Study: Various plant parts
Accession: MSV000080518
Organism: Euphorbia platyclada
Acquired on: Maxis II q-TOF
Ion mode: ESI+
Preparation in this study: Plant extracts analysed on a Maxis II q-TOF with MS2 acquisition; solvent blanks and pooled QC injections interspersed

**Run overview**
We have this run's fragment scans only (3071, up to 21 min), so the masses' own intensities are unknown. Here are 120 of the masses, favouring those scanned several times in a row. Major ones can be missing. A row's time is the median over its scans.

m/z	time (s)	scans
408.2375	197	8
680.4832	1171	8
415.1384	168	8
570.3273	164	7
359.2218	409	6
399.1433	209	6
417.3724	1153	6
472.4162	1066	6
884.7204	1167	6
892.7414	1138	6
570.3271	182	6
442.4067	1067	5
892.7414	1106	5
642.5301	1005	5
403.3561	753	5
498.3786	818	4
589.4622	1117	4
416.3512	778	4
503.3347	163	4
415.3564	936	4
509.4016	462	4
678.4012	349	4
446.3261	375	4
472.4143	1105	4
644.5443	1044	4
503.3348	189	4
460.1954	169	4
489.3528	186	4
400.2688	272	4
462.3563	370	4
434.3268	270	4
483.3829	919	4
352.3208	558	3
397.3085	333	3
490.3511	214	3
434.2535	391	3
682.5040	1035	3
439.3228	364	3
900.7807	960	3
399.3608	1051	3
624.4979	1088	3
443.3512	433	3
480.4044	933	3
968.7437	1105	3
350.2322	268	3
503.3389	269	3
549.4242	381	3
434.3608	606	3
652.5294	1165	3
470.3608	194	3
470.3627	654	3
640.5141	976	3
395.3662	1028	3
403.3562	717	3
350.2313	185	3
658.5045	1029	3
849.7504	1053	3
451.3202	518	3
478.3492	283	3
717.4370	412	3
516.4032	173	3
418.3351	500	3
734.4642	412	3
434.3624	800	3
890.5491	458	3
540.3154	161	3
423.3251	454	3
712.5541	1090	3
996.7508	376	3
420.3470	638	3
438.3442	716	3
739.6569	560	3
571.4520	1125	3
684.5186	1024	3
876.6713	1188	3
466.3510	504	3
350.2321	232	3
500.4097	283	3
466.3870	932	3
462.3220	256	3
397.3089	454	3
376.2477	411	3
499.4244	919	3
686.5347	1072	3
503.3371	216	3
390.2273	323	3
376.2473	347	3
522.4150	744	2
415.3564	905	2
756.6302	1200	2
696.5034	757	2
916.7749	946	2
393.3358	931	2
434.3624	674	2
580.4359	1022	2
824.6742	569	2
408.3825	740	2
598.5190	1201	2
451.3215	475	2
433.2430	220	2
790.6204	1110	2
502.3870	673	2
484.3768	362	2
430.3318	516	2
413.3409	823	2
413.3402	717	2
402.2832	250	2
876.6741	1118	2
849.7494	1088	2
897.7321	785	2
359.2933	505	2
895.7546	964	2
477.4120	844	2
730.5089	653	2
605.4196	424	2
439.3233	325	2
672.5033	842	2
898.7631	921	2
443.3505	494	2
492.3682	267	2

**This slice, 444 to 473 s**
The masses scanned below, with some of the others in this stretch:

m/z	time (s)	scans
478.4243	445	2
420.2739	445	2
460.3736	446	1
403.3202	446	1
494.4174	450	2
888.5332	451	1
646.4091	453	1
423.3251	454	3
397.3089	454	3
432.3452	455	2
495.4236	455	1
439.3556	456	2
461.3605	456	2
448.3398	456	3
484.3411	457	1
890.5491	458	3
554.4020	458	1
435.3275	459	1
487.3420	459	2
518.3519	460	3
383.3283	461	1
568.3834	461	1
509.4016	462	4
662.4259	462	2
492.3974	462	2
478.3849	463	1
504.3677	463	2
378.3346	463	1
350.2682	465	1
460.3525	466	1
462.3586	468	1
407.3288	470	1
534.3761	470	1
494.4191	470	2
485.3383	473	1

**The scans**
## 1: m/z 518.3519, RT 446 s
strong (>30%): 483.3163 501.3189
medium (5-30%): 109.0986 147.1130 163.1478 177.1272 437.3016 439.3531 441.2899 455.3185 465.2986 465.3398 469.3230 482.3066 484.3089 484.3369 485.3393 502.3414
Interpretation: Tentative composition C30H48NO6+. This scan alone may not settle the call. Estimated probability 0.81.
Fragment ions:
- 163.1478: C12H19+
- 177.1272: C12H17O+
- 437.3016: C29H41O3+
- 455.3185: C29H43O4+ (CH5NO2 lost)
- 465.2986: C30H41O4+ (2 H2O + NH3 lost)
- 484.3089: C29H42NO5+
- 501.3189: C30H45O6+ (NH3 lost)

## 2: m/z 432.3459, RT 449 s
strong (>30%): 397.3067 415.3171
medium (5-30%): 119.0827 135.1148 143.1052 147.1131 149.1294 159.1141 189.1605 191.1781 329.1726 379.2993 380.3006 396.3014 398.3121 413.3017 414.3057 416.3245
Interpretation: Likely formula C27H42O3 ([M+NH4]+, ion C27H46NO3+). Estimated probability 0.92.
Fragment ions:
- 135.1148: C10H15+
- 143.1052: C8H15O2+
- 379.2993: C27H39O+ (2 H2O + NH3 lost)
- 397.3067: C27H41O2+ (H2O + NH3 lost)
- 415.3171: C27H43O3+ (NH3 lost)

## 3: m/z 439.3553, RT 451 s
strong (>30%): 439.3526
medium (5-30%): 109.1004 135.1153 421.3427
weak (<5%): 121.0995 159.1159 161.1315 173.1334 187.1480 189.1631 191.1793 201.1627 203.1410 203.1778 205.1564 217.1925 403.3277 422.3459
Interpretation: Composition C30H47O2+; not identified further. Estimated probability 0.98.
Fragment ions:
- 109.1004: C8H13+
- 135.1153: C10H15+
- 159.1159: C12H15+
- 173.1334: C13H17+
- 187.1480: C14H19+
- 201.1627: C15H21+
- 203.1410: C14H19O+
- 205.1564: C14H21O+
- 421.3427: C30H45O+ (H2O lost)
- 439.3526: C30H47O2+ precursor

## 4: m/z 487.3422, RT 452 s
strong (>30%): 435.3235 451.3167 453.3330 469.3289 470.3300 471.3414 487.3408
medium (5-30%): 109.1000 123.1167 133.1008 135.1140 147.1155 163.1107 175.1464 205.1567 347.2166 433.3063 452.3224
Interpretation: Composition C30H47O5+; not identified further.

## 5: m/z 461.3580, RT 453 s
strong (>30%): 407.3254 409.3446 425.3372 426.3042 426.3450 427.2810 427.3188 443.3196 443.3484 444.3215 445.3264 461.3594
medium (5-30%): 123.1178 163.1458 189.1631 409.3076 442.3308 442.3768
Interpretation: Tentative composition C29H49O4+. This scan alone may not settle the call. Estimated probability 0.66.
Fragment ions:
- 123.1178: C9H15+
- 407.3254: C29H43O+ (3 H2O lost)
- 409.3076: C28H41O2+
- 425.3372: C29H45O2+ (2 H2O lost)
- 427.3188: C28H43O3+
- 443.3484: C29H47O3+ (H2O lost)
- 445.3264: C28H45O4+ (CH4 lost)
- 461.3594: C29H49O4+ precursor

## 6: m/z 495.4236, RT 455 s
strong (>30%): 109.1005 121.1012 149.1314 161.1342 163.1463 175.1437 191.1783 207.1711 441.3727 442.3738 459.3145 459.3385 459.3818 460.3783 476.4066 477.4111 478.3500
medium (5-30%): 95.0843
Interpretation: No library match. Tentative formulas, best first: C28H55N4O3+, score 0.15. Losses from the precursor: H2O to 477.4111.

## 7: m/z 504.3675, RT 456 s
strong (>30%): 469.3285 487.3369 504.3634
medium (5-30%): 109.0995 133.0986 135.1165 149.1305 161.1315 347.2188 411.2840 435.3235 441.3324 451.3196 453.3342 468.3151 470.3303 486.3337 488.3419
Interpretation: Likely formula C30H46O5 ([M+NH4]+, ion C30H50NO5+). Estimated probability 0.96.
Fragment ions:
- 109.0995: C8H13+
- 135.1165: C10H15+
- 347.2188: C21H31O4+ (C9H19NO lost)
- 411.2840: C27H39O3+
- 441.3324: C29H45O3+ (CH5NO2 lost)
- 451.3196: C30H43O3+ (2 H2O + NH3 lost)
- 469.3285: C30H45O4+ (H2O + NH3 lost)
- 487.3369: C30H47O5+ (NH3 lost)
- 504.3634: C30H50NO5+ precursor

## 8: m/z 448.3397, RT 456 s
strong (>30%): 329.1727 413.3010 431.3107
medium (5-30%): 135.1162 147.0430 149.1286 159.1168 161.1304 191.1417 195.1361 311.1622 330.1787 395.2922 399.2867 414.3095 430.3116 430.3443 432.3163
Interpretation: Tentative composition C27H46NO4+. Estimated probability 0.52.
Fragment ions:
- 135.1162: C10H15+
- 147.0430: C9H7O2+
- 159.1168: C12H15+
- 191.1417: C13H19O+
- 195.1361: C12H19O2+
- 395.2922: C27H39O2+ (2 H2O + NH3 lost)
- 399.2867: C26H39O3+
- 413.3010: C27H41O3+ (H2O + NH3 lost)
- 431.3107: C27H43O4+ (NH3 lost)

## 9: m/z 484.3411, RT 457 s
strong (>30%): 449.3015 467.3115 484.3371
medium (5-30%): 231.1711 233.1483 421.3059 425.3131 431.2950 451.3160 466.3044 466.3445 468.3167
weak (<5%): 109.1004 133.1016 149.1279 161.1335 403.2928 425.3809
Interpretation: Tentative composition C30H46NO4+. Estimated probability 0.60.
Fragment ions:
- 109.1004: C8H13+
- 231.1711: C16H23O+
- 421.3059: C29H41O2+ (CH5NO2 lost)
- 431.2950: C30H39O2+ (2 H2O + NH3 lost)
- 449.3015: C30H41O3+ (H2O + NH3 lost)
- 467.3115: C30H43O4+ (NH3 lost)
- 484.3371: C30H46NO4+ precursor

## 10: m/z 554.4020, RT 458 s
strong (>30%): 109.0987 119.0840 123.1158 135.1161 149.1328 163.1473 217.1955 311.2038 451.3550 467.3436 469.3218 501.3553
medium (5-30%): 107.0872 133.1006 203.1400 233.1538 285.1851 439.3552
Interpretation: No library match. Formula: undetermined.

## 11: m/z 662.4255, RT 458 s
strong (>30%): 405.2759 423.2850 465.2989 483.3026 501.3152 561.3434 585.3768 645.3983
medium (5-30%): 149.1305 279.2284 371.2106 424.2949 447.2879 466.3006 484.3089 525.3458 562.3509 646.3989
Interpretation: Tentative composition C37H60NO9+. Estimated probability 0.53.
Fragment ions:
- 279.2284: C18H31O2+
- 423.2850: C28H39O3+
- 484.3089: C29H42NO5+ (C8H18O4 lost)
- 501.3152: C30H45O6+ (C7H15NO3 lost)
- 525.3458: C29H49O8+ (C8H11NO lost)
- 561.3434: C32H49O8+ (C5H11NO lost)
- 562.3509: C35H48NO5+
- 585.3768: C35H53O7+ (C2H7NO2 lost)
- 645.3983: C37H57O9+ (NH3 lost)

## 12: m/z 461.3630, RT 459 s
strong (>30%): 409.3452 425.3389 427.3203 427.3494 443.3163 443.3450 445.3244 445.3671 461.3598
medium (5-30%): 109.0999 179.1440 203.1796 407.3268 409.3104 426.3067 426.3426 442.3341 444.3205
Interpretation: Tentative composition C29H49O4+.

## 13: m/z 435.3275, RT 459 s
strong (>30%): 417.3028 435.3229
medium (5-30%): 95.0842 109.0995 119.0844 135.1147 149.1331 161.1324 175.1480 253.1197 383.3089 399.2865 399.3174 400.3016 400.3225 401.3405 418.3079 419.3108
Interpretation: Tentative composition C30H43O2+. May be an in-source fragment.

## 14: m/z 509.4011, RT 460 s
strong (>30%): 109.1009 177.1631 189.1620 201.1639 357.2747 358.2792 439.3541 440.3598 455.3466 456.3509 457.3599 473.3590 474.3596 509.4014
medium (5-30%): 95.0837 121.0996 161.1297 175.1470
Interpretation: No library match. Formula: undetermined. Losses from the precursor: H2O + NH3 to 474.3596.

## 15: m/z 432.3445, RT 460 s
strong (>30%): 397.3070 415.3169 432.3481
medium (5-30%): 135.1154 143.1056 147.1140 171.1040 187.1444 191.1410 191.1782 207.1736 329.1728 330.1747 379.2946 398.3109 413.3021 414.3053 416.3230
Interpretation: Likely formula C27H42O3 ([M+NH4]+, ion C27H46NO3+). Estimated probability 0.96.
Fragment ions:
- 135.1154: C10H15+
- 143.1056: C8H15O2+
- 191.1410: C13H19O+
- 207.1736: C14H23O+
- 379.2946: C27H39O+ (2 H2O + NH3 lost)
- 397.3070: C27H41O2+ (H2O + NH3 lost)
- 415.3169: C27H43O3+ (NH3 lost)
- 432.3481: C27H46NO3+ precursor

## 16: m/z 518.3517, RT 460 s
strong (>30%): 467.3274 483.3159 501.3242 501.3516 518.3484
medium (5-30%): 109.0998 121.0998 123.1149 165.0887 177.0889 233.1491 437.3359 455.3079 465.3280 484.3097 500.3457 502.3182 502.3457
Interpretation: Composition C30H48NO6+; not identified further. This scan alone may not settle the call. Estimated probability 0.90.
Fragment ions:
- 109.0998: C8H13+
- 123.1149: C9H15+
- 165.0887: C10H13O2+
- 177.0889: C11H13O2+
- 484.3097: C29H42NO5+
- 501.3242: C30H45O6+ (NH3 lost)
- 502.3182: C29H44NO6+ (CH4 lost)
- 518.3484: C30H48NO6+ precursor

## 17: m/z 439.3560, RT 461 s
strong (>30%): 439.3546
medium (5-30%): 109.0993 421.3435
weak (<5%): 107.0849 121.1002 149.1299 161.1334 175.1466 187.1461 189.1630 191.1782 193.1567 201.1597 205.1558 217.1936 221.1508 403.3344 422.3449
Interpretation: Composition C30H47O2+; not identified further. Estimated probability 1.00. Likely class: Prenol lipids.
Fragment ions:
- 107.0849: C8H11+
- 109.0993: C8H13+
- 175.1466: C13H19+
- 187.1461: C14H19+
- 193.1567: C13H21O+
- 205.1558: C14H21O+
- 221.1508: C14H21O2+
- 403.3344: C30H43+ (2 H2O lost)
- 421.3435: C30H45O+ (H2O lost)
- 439.3546: C30H47O2+ precursor

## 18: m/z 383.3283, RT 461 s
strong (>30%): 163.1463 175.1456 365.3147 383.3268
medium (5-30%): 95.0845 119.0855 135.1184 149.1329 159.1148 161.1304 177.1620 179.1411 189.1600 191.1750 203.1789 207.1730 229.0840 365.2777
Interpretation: Composition C27H43O+; not identified further. Estimated probability 1.00.
Fragment ions:
- 95.0845: C7H11+
- 119.0855: C9H11+
- 135.1184: C10H15+
- 159.1148: C12H15+
- 163.1463: C12H19+
- 179.1411: C12H19O+
- 207.1730: C14H23O+ (C13H20 lost)
- 383.3268: C27H43O+ precursor

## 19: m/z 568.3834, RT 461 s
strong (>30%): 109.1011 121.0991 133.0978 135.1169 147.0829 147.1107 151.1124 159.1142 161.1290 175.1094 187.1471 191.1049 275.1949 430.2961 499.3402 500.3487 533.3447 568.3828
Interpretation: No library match. Formula: undetermined. Losses from the precursor: H2O + NH3 to 533.3447. Small ions: 147.1107 C6H15N2O2+.

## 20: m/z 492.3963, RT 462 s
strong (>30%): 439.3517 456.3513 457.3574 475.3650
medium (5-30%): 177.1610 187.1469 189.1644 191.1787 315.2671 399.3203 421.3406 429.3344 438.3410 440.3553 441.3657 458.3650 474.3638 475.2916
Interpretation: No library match. Formula: undetermined. Losses from the precursor: NH3 to 475.3650, H2O + NH3 to 457.3574.

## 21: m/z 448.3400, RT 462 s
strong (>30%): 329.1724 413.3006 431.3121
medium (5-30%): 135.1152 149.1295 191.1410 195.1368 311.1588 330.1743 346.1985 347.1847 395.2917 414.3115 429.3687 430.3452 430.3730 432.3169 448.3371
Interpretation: Tentative composition C27H46NO4+.

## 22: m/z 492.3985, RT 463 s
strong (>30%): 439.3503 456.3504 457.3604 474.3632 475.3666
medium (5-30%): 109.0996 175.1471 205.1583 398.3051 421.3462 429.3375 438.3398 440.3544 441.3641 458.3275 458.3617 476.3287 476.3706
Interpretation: Tentative composition C30H54NO4+. This scan alone may not settle the call.

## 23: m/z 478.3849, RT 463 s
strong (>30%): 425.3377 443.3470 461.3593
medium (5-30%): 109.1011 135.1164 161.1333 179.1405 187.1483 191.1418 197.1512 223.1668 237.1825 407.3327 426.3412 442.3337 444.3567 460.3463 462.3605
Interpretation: Likely formula C29H48O4 ([M+NH4]+, ion C29H52NO4+). Estimated probability 0.93.
Fragment ions:
- 109.1011: C8H13+
- 135.1164: C10H15+
- 187.1483: C14H19+
- 191.1418: C13H19O+
- 197.1512: C12H21O2+
- 223.1668: C14H23O2+
- 237.1825: C15H25O2+
- 407.3327: C29H43O+
- 425.3377: C29H45O2+ (2 H2O + NH3 lost)
- 443.3470: C29H47O3+ (H2O + NH3 lost)
- 461.3593: C29H49O4+ (NH3 lost)

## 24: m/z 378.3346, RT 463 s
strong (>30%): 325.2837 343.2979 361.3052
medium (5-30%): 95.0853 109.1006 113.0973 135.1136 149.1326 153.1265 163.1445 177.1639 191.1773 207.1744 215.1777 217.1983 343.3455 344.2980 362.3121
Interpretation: Composition C24H44NO2+; not identified further. Estimated probability 0.98. Likely class: Steroids and steroid derivatives.
Fragment ions:
- 95.0853: C7H11+
- 109.1006: C8H13+
- 113.0973: C7H13O+
- 153.1265: C10H17O+
- 207.1744: C14H23O+ (C10H21NO lost)
- 343.2979: C24H39O+ (H2O + NH3 lost)
- 344.2980: C23H38NO+
- 361.3052: C24H41O2+ (NH3 lost)

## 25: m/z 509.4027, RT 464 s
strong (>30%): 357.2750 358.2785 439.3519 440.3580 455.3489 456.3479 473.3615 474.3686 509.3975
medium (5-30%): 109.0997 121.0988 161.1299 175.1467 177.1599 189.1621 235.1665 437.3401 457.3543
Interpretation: Tentative composition C30H54NO5+. What was isolated is the M+1 isotope of that ion. Estimated probability 0.56.

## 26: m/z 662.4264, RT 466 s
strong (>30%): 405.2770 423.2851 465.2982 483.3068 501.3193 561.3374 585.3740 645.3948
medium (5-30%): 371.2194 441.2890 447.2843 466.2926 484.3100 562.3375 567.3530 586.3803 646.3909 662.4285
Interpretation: Tentative composition C37H60NO9+. Estimated probability 0.53.
Fragment ions:
- 371.2194: C23H31O4+
- 423.2851: C28H39O3+
- 483.3068: C30H43O5+ (C7H17NO4 lost)
- 501.3193: C30H45O6+ (C7H15NO3 lost)
- 561.3374: C32H49O8+ (C5H11NO lost)
- 562.3375: C31H48NO8+ (C6H12O lost)
- 567.3530: C31H51O9+ (C6H9N lost)
- 585.3740: C35H53O7+ (C2H7NO2 lost)
- 645.3948: C37H57O9+ (NH3 lost)
- 646.3909: C36H56NO9+ (CH4 lost)
- 662.4285: C37H60NO9+ precursor

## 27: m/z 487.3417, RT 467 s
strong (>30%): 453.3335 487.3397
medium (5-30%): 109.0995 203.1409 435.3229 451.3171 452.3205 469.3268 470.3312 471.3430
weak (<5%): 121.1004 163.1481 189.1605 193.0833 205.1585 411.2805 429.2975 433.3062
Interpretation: Composition C30H47O5+; not identified further.

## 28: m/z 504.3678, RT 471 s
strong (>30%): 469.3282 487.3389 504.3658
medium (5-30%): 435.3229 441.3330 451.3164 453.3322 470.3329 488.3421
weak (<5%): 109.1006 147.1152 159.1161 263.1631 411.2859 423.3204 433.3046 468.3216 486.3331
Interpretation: Likely formula C30H46O5 ([M+NH4]+, ion C30H50NO5+). Estimated probability 0.95.
Fragment ions:
- 109.1006: C8H13+
- 147.1152: C11H15+
- 441.3330: C29H45O3+ (CH5NO2 lost)
- 451.3164: C30H43O3+ (2 H2O + NH3 lost)
- 469.3282: C30H45O4+ (H2O + NH3 lost)
- 487.3389: C30H47O5+ (NH3 lost)
- 504.3658: C30H50NO5+ precursor

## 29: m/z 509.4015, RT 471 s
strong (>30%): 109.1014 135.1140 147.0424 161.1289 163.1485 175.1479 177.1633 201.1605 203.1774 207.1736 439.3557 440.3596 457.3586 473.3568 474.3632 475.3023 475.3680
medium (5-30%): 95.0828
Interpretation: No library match. Formula: undetermined. Losses from the precursor: H2O + NH3 to 474.3632. Small ions: 163.1485 C12H19+.

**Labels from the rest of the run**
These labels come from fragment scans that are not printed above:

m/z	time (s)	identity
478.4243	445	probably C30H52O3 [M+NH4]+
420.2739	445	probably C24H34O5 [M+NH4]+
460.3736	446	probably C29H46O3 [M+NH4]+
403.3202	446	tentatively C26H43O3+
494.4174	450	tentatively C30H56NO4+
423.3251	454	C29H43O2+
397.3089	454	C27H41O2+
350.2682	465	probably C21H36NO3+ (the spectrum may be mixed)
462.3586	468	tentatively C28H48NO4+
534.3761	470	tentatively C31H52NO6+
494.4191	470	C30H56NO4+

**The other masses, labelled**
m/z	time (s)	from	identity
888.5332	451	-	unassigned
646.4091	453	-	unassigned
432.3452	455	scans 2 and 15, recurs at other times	probably C27H42O3 [M+NH4]+ (perhaps background, or a peak's tail)
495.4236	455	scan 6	unassigned
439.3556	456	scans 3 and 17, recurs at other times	C30H47O2+ (perhaps background, or a peak's tail)
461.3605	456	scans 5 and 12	tentatively C29H49O4+
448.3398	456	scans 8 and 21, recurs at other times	tentatively C27H46NO4+ (perhaps background, or a peak's tail)
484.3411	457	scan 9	tentatively C30H46NO4+
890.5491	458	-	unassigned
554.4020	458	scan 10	unassigned
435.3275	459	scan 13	tentatively C30H43O2+
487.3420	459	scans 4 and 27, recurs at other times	probably C30H47O5+ (perhaps background, or a peak's tail)
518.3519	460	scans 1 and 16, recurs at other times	tentatively C30H48NO6+ (perhaps background, or a peak's tail)
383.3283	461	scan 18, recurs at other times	C27H43O+ (perhaps background, or a peak's tail)
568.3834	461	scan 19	unassigned
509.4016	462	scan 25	perhaps an isotope peak of C30H54NO5+
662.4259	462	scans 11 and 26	tentatively C37H60NO9+
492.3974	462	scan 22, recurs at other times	tentatively C30H54NO4+ (perhaps background, or a peak's tail)
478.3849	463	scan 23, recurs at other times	probably C29H48O4 [M+NH4]+ (perhaps background, or a peak's tail)
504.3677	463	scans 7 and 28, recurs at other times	probably C30H46O5 [M+NH4]+ (perhaps background, or a peak's tail)
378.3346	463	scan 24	C24H44NO2+
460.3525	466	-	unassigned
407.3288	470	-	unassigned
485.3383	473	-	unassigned